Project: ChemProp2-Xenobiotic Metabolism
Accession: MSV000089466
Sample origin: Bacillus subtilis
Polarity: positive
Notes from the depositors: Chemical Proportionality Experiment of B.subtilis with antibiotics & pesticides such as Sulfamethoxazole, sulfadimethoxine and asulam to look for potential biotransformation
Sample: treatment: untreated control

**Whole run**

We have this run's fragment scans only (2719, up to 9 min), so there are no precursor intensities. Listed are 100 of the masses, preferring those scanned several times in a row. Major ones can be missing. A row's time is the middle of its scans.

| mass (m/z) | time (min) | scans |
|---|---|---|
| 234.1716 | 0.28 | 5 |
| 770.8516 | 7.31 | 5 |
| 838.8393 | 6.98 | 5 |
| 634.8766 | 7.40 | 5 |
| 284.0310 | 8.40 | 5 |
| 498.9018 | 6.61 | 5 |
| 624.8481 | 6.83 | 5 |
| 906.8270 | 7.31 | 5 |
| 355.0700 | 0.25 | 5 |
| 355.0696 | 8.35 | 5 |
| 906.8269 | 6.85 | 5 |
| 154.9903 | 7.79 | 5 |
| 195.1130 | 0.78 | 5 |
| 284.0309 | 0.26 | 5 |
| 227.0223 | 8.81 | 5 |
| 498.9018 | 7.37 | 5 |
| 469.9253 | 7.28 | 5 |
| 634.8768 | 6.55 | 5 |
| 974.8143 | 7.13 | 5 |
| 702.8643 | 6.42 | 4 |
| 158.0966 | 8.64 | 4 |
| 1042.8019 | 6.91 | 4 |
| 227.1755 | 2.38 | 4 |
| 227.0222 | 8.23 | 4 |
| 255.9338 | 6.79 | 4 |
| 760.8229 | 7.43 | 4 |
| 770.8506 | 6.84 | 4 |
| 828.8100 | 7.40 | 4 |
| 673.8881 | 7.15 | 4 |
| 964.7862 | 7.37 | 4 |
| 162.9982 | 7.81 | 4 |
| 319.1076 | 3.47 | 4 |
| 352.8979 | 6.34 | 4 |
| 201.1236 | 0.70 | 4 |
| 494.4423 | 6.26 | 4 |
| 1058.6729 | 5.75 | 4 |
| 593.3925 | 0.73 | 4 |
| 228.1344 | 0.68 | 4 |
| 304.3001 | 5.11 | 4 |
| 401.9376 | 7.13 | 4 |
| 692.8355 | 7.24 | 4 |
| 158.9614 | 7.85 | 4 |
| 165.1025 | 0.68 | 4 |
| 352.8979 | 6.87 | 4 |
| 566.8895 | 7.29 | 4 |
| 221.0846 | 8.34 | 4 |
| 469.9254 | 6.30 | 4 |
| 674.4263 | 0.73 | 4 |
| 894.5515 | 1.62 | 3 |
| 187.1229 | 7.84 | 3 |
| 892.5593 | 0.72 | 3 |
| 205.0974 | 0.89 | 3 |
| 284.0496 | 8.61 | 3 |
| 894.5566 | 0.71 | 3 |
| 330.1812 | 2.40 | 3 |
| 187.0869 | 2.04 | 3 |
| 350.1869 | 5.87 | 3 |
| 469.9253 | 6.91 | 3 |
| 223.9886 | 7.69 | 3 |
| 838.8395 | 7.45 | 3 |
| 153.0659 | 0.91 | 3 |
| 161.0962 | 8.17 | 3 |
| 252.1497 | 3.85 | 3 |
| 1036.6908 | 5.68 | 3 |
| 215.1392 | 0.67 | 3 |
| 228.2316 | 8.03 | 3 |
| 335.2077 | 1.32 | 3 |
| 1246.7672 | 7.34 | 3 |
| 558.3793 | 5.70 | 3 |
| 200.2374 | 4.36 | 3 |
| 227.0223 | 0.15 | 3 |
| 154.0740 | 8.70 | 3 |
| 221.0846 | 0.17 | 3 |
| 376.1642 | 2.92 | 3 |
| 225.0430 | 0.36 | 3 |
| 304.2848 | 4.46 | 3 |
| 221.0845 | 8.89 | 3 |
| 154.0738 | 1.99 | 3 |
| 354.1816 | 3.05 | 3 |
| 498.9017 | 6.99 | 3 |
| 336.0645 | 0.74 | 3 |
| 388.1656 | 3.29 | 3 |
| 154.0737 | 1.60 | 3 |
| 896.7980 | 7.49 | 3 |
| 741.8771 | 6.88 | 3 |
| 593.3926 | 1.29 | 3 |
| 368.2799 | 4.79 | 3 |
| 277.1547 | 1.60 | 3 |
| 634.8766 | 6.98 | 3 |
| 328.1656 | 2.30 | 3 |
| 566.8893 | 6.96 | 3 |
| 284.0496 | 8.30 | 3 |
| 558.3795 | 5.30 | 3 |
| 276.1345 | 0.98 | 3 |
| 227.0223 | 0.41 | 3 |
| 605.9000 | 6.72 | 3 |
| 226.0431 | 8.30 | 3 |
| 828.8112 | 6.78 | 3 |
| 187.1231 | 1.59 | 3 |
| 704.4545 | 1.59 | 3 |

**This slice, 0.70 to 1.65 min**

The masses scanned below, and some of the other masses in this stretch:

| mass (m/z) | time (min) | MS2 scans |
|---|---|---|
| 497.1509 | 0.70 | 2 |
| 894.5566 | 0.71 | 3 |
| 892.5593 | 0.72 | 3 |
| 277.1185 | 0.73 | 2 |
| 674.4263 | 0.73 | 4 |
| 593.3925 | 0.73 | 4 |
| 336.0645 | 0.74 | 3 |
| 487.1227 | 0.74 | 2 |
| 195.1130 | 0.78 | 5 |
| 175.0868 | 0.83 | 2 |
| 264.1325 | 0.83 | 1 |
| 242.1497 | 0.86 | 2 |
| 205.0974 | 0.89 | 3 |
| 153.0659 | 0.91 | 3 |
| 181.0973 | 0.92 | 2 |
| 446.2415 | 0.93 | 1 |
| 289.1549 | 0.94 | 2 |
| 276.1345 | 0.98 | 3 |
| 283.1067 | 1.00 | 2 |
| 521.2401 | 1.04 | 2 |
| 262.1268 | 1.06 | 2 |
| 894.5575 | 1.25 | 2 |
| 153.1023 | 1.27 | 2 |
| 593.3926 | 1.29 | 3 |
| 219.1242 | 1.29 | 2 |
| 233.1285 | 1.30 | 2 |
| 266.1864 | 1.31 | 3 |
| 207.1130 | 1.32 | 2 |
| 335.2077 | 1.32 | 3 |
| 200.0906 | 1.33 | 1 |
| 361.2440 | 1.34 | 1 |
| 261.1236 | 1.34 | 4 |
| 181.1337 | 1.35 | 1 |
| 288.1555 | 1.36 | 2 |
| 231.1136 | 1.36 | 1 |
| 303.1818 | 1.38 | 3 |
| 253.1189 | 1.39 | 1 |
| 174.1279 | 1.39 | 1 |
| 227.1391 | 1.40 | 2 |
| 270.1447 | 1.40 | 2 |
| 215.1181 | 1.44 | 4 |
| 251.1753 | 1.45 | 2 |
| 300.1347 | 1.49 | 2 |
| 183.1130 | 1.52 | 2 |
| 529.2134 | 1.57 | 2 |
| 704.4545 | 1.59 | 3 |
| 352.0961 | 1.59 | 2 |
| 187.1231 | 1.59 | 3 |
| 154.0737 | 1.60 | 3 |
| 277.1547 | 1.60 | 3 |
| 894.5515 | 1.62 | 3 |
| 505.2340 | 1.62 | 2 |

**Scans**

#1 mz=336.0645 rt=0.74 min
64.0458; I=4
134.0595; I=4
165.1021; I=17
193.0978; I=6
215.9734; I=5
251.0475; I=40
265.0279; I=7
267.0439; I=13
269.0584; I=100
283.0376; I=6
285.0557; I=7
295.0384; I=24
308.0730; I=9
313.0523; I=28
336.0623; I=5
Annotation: Ranked ion formulas (unconfirmed): C14H17Cl2N3NaO+ 0.12. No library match.

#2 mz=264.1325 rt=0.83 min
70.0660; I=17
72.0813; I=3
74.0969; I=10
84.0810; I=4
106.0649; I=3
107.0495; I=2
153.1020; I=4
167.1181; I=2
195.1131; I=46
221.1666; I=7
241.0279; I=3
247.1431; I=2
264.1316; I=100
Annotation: Likely formula C11H19N3O3 ([M+Na]+, ion C11H19N3NaO3+). This ion alone may not settle the call. Confidence 0.74.
Fragment ions:
264.1316: C11H19N3NaO3+ precursor
195.1131: C10H15N2O2+
167.1181: C9H15N2O+
153.1020: C8H13N2O+
107.0495: C7H7O+
106.0649: C7H8N+
84.0810: C5H10N+
74.0969: C4H12N+
72.0813: C4H10N+
70.0660: C4H8N+

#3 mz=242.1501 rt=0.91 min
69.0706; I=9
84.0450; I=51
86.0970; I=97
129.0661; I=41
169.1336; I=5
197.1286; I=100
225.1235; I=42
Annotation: Elutes with scan 2, and together they fit one molecule, C11H19N3O3, as [M+Na]+ there and [M+H]+ here. Tentatively CC(C)CC1NC(=O)C(CCC(N)=O)NC1=O or a related isomer (C11H19N3O3, [M+H]+). Confidence 0.64.
Fragment ions:
225.1235: C11H17N2O3+
197.1286: C10H17N2O2+
169.1336: C9H17N2O+
129.0661: C5H9N2O2+
86.0970: C5H12N+
84.0450: C4H6NO+
69.0706: C5H9+

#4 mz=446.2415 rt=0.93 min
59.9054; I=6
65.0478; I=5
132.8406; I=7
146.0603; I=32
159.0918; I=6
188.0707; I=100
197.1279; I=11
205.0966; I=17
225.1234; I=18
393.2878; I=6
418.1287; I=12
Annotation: Likely formula C22H31N5O5 ([M+H]+, ion C22H32N5O5+). Confidence 0.97.
Chance of each structure for C22H31N5O5 [M+H]+:
CC(C)CC(NC(=O)C(N)CCC(N)=O)C(=O)NC(Cc1c[nH]c2ccccc12)C(=O)O, p=0.25
CCC(C)C(NC(=O)C(N)CCC(N)=O)C(=O)NC(Cc1c[nH]c2ccccc12)C(=O)O, p=0.06
CC(C)CC(N)C(=O)NC(CCC(N)=O)C(=O)NC(Cc1c[nH]c2ccccc12)C(=O)O, p=0.05
none of these, p=0.64
Fragment ions:
225.1234: C11H17N2O3+
205.0966: C9H11N5O+•
188.0707: C11H10NO2+
159.0918: C10H11N2+
146.0603: C9H8NO+

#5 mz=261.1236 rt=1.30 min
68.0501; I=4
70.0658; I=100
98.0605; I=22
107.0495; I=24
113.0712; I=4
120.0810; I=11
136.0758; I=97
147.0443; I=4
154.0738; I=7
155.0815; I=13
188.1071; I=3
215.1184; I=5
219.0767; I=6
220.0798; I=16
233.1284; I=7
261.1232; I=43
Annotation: C14H16N2O3, seen as [M+H]+. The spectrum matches cyclo(tyrosyl-prolyl), O=C1C(Cc2ccc(O)cc2)N=C(O)C2CCCN12 (MSI level 2). Isomers are not excluded.
Fragment ions:
261.1232: C14H17N2O3+ precursor
233.1284: C13H17N2O2+
188.1071: C12H14NO+
155.0815: C7H11N2O2+ from *C1N=C(O)C2CCCN2C1=O
147.0443: C9H7O2+
136.0758: C8H10NO+ tyrosine immonium
113.0712: C5H9N2O+
107.0495: C7H7O+ hydroxybenzyl
98.0605: C5H8NO+
70.0658: C4H8N+ pyrrolinium (proline/pyrrolidine immonium)

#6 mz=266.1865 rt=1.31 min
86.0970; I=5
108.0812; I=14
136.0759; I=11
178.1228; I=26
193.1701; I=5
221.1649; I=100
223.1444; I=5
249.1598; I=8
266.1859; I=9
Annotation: Tentative composition C14H24N3O2+. Confidence 0.82.
Fragment ions:
266.1859: C14H24N3O2+ precursor
249.1598: C14H21N2O2+
223.1444: C12H19N2O2+
221.1649: C13H21N2O+
193.1701: C12H21N2+
178.1228: C11H16NO+
136.0759: C8H10NO+
108.0812: C7H10N+
86.0970: C5H12N+

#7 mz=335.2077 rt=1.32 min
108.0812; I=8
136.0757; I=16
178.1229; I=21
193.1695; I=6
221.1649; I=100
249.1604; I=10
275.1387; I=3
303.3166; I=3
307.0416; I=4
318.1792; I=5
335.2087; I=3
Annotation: Tentative composition C17H27N4O3+. Confidence 0.76.
Fragment ions:
335.2087: C17H27N4O3+ precursor
249.1604: C14H21N2O2+
221.1649: C13H21N2O+
193.1695: C12H21N2+
178.1229: C11H16NO+
136.0757: C8H10NO+
108.0812: C7H10N+

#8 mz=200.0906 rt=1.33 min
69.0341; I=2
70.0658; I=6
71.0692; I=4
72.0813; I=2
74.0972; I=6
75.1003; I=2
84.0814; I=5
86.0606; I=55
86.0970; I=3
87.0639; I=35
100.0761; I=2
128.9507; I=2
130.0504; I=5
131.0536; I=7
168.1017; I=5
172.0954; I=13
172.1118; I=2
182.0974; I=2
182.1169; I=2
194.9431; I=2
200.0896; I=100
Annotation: Mass differences fit CO to 172.0954. Low-mass fragments fit 130.0504 C5H8NO3+, 86.0606 C4H8NO+, 84.0814 C5H10N+. Formula: undetermined. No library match.

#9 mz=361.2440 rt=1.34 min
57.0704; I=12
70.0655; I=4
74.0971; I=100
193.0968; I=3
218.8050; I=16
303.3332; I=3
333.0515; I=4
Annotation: Low-mass fragments fit 74.0971 C4H12N+, 57.0704 C4H9+. Formula: undetermined. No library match.

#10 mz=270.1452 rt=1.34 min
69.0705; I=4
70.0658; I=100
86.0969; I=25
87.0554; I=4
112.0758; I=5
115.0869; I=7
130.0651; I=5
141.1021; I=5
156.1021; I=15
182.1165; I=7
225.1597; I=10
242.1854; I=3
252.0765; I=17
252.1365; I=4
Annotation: Tentative composition C12H20N3O4+. Confidence 0.51.
Fragment ions:
156.1021: C8H14NO2+
141.1021: C7H13N2O+
130.0651: C9H8N+
115.0869: C5H11N2O+
112.0758: C6H10NO+
87.0554: C3H7N2O+
86.0969: C5H12N+
70.0658: C4H8N+

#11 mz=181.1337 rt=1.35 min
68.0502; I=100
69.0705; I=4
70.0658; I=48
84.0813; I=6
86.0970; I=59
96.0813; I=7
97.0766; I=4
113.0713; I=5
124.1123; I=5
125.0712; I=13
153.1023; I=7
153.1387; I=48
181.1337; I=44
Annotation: Ion formula C10H17N2O+; adduct and structure open. Confidence 0.97.
Fragment ions:
181.1337: C10H17N2O+ precursor
153.1387: C9H17N2+
153.1023: C8H13N2O+
125.0712: C6H9N2O+
124.1123: C8H14N+
113.0713: C5H9N2O+
97.0766: C5H9N2+
96.0813: C6H10N+
86.0970: C5H12N+
84.0813: C5H10N+
70.0658: C4H8N+
69.0705: C5H9+
68.0502: C4H6N+

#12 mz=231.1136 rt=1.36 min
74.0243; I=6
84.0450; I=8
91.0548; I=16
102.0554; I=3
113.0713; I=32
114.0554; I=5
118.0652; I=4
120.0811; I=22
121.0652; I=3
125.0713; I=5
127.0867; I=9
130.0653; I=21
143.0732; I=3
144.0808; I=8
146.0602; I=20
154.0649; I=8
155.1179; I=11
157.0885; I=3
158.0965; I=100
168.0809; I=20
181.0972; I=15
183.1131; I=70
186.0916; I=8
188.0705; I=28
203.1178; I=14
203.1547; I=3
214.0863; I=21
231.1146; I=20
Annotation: [M+H]+ of C13H14N2O2, probably Tetrahydroharman-3-carboxylic acid, CC1NC(C(=O)O)Cc2c1[nH]c1ccccc21. A better scan would help confirm this. Confidence 0.78.
Chance of each structure for C13H14N2O2 [M+H]+:
Tetrahydroharman-3-carboxylic acid, CC1NC(C(=O)O)Cc2c1[nH]c1ccccc21, p=0.78
none of these, p=0.22
Fragment ions:
231.1146: C13H15N2O2+ precursor
214.0863: C13H12NO2+
203.1178: C12H15N2O+
188.0705: C11H10NO2+
186.0916: C12H12NO+
181.0972: C9H13N2O2+
168.0809: C12H10N+
158.0965: C11H12N+
154.0649: C11H8N+
146.0602: C9H8NO+
144.0808: C10H10N+
130.0653: C9H8N+ indolylmethyl (quinolinium)
127.0867: C6H11N2O+
125.0713: C6H9N2O+
120.0811: C8H10N+
118.0652: C8H8N+
114.0554: C5H8NO2+
113.0713: C5H9N2O+
91.0548: C7H7+
84.0450: C4H6NO+
74.0243: C2H4NO2+

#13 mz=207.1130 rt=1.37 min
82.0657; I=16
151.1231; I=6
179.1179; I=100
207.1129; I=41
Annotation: Ion formula C11H15N2O2+; adduct and structure open. Confidence 0.99.
Chance of each structure for C11H16N2O3 [M+H-H2O]+:
O=C(O)C1CCCN1C(=O)C1=NCCCC1 (in silico), p=0.13
none of these, p=0.87
Fragment ions:
207.1129: C11H15N2O2+ precursor
179.1179: C10H15N2O+
151.1231: C9H15N2+
82.0657: C5H8N+

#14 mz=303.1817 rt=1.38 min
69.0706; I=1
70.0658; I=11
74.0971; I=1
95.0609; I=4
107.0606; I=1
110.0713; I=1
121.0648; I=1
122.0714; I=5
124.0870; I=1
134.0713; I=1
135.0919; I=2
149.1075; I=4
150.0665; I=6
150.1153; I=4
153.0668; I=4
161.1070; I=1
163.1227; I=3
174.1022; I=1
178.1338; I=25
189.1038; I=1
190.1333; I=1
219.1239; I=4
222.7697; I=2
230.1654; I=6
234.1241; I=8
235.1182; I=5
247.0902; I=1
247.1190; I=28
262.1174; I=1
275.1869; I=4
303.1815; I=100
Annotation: Likely formula C16H22N4O2 ([M+H]+, ion C16H23N4O2+). Confidence 0.99. Likely class: Carboxylic acids and derivatives.
Chance of each structure for C16H22N4O2 [M+H]+:
C=CC(C)(C)c1[nH]cnc1CC1NC(=O)C2CCCN2C1=O (in silico), p=0.07
CC(C)=CCc1ncc(CC2N=C(O)C3CCCN3C2=O)[nH]1 (in silico), p=0.07
Viridamine, CC(C)=CCc1ncc(C=C2N=C(O)C(C(C)C)N=C2O)[nH]1, p=0.06
none of these, p=0.80
Fragment ions:
303.1815: C16H23N4O2+ precursor
275.1869: C15H23N4O+
247.1190: C12H15N4O2+
234.1241: C12H16N3O2+
230.1654: C14H20N3+
219.1239: C11H15N4O+
190.1333: C11H16N3+
178.1338: C10H16N3+
174.1022: C10H12N3+
163.1227: C10H15N2+
161.1070: C10H13N2+
153.0668: C7H9N2O2+
150.1153: C9H14N2+•
150.0665: C7H8N3O+
149.1075: C9H13N2+
135.0919: C8H11N2+
134.0713: C7H8N3+
122.0714: C6H8N3+
95.0609: C5H7N2+
70.0658: C4H8N+

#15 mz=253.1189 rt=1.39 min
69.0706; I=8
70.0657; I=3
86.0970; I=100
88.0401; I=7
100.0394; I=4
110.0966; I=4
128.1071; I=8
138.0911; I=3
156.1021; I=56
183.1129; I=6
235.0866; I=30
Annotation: Ion formula C12H17N2O4+; adduct and structure open. Confidence 0.98.
Fragment ions:
183.1129: C9H15N2O2+
156.1021: C8H14NO2+
128.1071: C7H14NO+
88.0401: C3H6NO2+
86.0970: C5H12N+
69.0706: C5H9+

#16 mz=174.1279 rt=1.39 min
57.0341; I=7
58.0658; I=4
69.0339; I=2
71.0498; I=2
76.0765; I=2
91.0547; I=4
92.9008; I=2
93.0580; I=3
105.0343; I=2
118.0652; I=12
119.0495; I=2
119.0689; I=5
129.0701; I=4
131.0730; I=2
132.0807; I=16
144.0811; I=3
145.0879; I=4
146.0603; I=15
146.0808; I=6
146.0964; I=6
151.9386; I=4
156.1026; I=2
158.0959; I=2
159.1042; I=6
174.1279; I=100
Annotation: Likely 2,2,4-Trimethyl-1,2-dihydroquinoline, CC1=CC(C)(C)Nc2ccccc21 or a close isomer (C12H15N, [M+H]+). Confidence 0.71.
Chance of each structure for C12H15N [M+H]+:
2,2,4-Trimethyl-1,2-dihydroquinoline, CC1=CC(C)(C)Nc2ccccc21, p=0.36
none of these, p=0.64
Fragment ions:
174.1279: C12H16N+ precursor
159.1042: C11H13N+•
158.0959: C11H12N+
146.0964: C10H12N+
144.0811: C10H10N+
132.0807: C9H10N+
131.0730: C9H9N+•
129.0701: C10H9+
118.0652: C8H8N+
93.0580: C6H7N+•
91.0547: C7H7+
58.0658: C3H8N+

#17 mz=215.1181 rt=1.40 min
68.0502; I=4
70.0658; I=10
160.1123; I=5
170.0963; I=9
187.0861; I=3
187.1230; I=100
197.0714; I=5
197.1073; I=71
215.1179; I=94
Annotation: Ion formula C13H15N2O+; adduct and structure open. Confidence 0.99.
Fragment ions:
215.1179: C13H15N2O+ precursor
197.1073: C13H13N2+
187.1230: C12H15N2+
170.0963: C12H12N+
160.1123: C11H14N+
70.0658: C4H8N+

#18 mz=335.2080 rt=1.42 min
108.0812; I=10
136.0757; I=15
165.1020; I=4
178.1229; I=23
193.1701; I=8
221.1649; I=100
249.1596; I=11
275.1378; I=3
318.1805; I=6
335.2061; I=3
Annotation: Tentative composition C17H27N4O3+. Confidence 0.76.
Fragment ions:
335.2061: C17H27N4O3+ precursor
249.1596: C14H21N2O2+
221.1649: C13H21N2O+
193.1701: C12H21N2+
178.1229: C11H16NO+
165.1020: C9H13N2O+
136.0757: C8H10NO+
108.0812: C7H10N+

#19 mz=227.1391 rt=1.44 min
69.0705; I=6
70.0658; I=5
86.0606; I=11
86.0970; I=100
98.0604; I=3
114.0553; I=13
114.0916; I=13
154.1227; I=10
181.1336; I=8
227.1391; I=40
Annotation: Likely formula C11H18N2O3 ([M+H]+, ion C11H19N2O3+). Confidence 0.83.
Chance of each structure for C11H18N2O3 [M+H]+:
cyclo(L-Leu-L-4-Hyp), CC(C)CC1NC(=O)C2CC(O)CN2C1=O, p=0.15
CC(C)CC1NC(=O)C2C(O)CCN2C1=O, p=0.11
CCC(C)C1NC(=O)C2CC(O)CN2C1=O, p=0.06
CCC(C)C1NC(=O)C2C(O)CCN2C1=O, p=0.04
CC(C)CC1N=C(O)C2CCC(O)N2C1=O, p=0.03
none of these, p=0.61
Fragment ions:
227.1391: C11H19N2O3+ precursor
181.1336: C10H17N2O+
154.1227: C9H16NO+
114.0916: C6H12NO+
114.0553: C5H8NO2+
86.0970: C5H12N+
86.0606: C4H8NO+
70.0658: C4H8N+
69.0705: C5H9+

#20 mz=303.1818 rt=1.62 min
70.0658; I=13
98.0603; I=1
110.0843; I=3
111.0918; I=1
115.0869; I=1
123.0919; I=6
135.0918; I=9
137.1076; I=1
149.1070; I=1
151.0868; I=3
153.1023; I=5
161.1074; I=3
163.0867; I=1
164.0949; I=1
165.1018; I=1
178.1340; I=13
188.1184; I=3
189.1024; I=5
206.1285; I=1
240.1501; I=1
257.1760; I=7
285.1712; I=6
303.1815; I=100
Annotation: Ion formula C16H23N4O2+; adduct and structure open. Confidence 0.99.
Fragment ions:
303.1815: C16H23N4O2+ precursor
285.1712: C16H21N4O+
257.1760: C15H21N4+
240.1501: C15H18N3+
206.1285: C11H16N3O+
189.1024: C11H13N2O+
188.1184: C11H14N3+
178.1340: C10H16N3+
165.1018: C9H13N2O+
163.0867: C9H11N2O+
161.1074: C10H13N2+
153.1023: C8H13N2O+
151.0868: C8H11N2O+
149.1070: C9H13N2+
137.1076: C8H13N2+
135.0918: C8H11N2+
123.0919: C7H11N2+
111.0918: C6H11N2+
98.0603: C5H8NO+
70.0658: C4H8N+

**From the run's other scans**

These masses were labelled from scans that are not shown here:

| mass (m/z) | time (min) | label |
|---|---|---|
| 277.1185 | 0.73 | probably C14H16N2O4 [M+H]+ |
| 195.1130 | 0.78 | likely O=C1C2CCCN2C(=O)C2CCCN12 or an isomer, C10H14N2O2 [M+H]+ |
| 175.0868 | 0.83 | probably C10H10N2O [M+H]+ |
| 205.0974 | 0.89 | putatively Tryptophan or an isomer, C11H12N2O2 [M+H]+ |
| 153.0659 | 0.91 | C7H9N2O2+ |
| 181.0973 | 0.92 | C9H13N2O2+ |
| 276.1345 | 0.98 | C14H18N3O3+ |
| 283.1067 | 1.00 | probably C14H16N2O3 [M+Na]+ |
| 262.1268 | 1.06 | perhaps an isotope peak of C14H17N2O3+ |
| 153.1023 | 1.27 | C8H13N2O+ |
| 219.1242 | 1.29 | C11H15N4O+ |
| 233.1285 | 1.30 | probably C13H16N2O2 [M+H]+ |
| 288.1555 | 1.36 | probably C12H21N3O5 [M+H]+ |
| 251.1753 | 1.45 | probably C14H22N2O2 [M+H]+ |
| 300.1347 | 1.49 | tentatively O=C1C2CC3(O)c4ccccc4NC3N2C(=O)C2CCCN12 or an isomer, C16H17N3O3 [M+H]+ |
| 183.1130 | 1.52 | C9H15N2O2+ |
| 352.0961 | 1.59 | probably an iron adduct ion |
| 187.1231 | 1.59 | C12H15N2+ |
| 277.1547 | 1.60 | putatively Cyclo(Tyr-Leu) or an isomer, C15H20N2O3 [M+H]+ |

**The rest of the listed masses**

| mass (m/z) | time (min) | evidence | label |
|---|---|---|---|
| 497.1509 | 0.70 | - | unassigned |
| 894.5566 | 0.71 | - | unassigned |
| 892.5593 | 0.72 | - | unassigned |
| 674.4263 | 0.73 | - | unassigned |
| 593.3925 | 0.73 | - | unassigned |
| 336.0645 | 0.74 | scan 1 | unassigned |
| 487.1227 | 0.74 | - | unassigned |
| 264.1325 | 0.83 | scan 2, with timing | probably [M+Na]+ of the molecule that gives 242.1497 (tentatively CC(C)CC1NC(=O)C(CCC(N)=O)NC1=O or an isomer) |
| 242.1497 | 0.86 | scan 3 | tentatively CC(C)CC1NC(=O)C(CCC(N)=O)NC1=O or an isomer, C11H19N3O3 [M+H]+ |
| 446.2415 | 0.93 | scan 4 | probably C22H31N5O5 [M+H]+ |
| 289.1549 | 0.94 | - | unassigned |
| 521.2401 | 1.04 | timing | probably [2M+H]+ of the molecule that gives 283.1067 (C14H16N2O3) |
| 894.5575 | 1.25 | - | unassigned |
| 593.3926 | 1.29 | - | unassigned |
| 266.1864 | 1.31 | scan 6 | tentatively C14H24N3O2+ |
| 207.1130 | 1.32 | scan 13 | C11H15N2O2+ |
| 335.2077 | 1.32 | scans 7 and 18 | tentatively C17H27N4O3+ |
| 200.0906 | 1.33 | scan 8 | unassigned |
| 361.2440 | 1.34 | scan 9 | unassigned |
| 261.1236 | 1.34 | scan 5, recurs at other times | putatively cyclo(tyrosyl-prolyl), C14H16N2O3 [M+H]+ (perhaps background, or a peak's tail) |
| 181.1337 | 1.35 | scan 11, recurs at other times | C10H17N2O+ (perhaps background, or a peak's tail) |
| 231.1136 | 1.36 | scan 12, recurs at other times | likely Tetrahydroharman-3-carboxylic acid, C13H14N2O2 [M+H]+ (perhaps background, or a peak's tail) |
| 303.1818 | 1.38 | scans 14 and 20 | probably C16H22N4O2 [M+H]+ |
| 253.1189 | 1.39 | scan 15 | C12H17N2O4+ |
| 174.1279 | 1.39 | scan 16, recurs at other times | likely 2,2,4-Trimethyl-1,2-dihydroquinoline or an isomer, C12H15N [M+H]+, usually a lab contaminant (perhaps background, or a peak's tail) |
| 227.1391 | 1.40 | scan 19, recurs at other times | probably C11H18N2O3 [M+H]+ (perhaps background, or a peak's tail) |
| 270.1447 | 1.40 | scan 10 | tentatively C12H20N3O4+ |
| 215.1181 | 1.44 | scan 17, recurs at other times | C13H15N2O+ (perhaps background, or a peak's tail) |
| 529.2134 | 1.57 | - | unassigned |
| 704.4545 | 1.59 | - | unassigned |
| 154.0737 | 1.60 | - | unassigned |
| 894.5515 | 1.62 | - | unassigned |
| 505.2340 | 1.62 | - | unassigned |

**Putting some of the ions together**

- At 0.86 min, 2 masses probably come from one molecule, tentatively CC(C)CC1NC(=O)C(CCC(N)=O)NC1=O or an isomer (C11H19N3O3): 242.1497 [M+H]+ and 264.1325 [M+Na]+.
- At 1.00 min, 2 masses probably come from one molecule, C14H16N2O3: 283.1067 [M+Na]+ and 521.2401 [2M+H]+.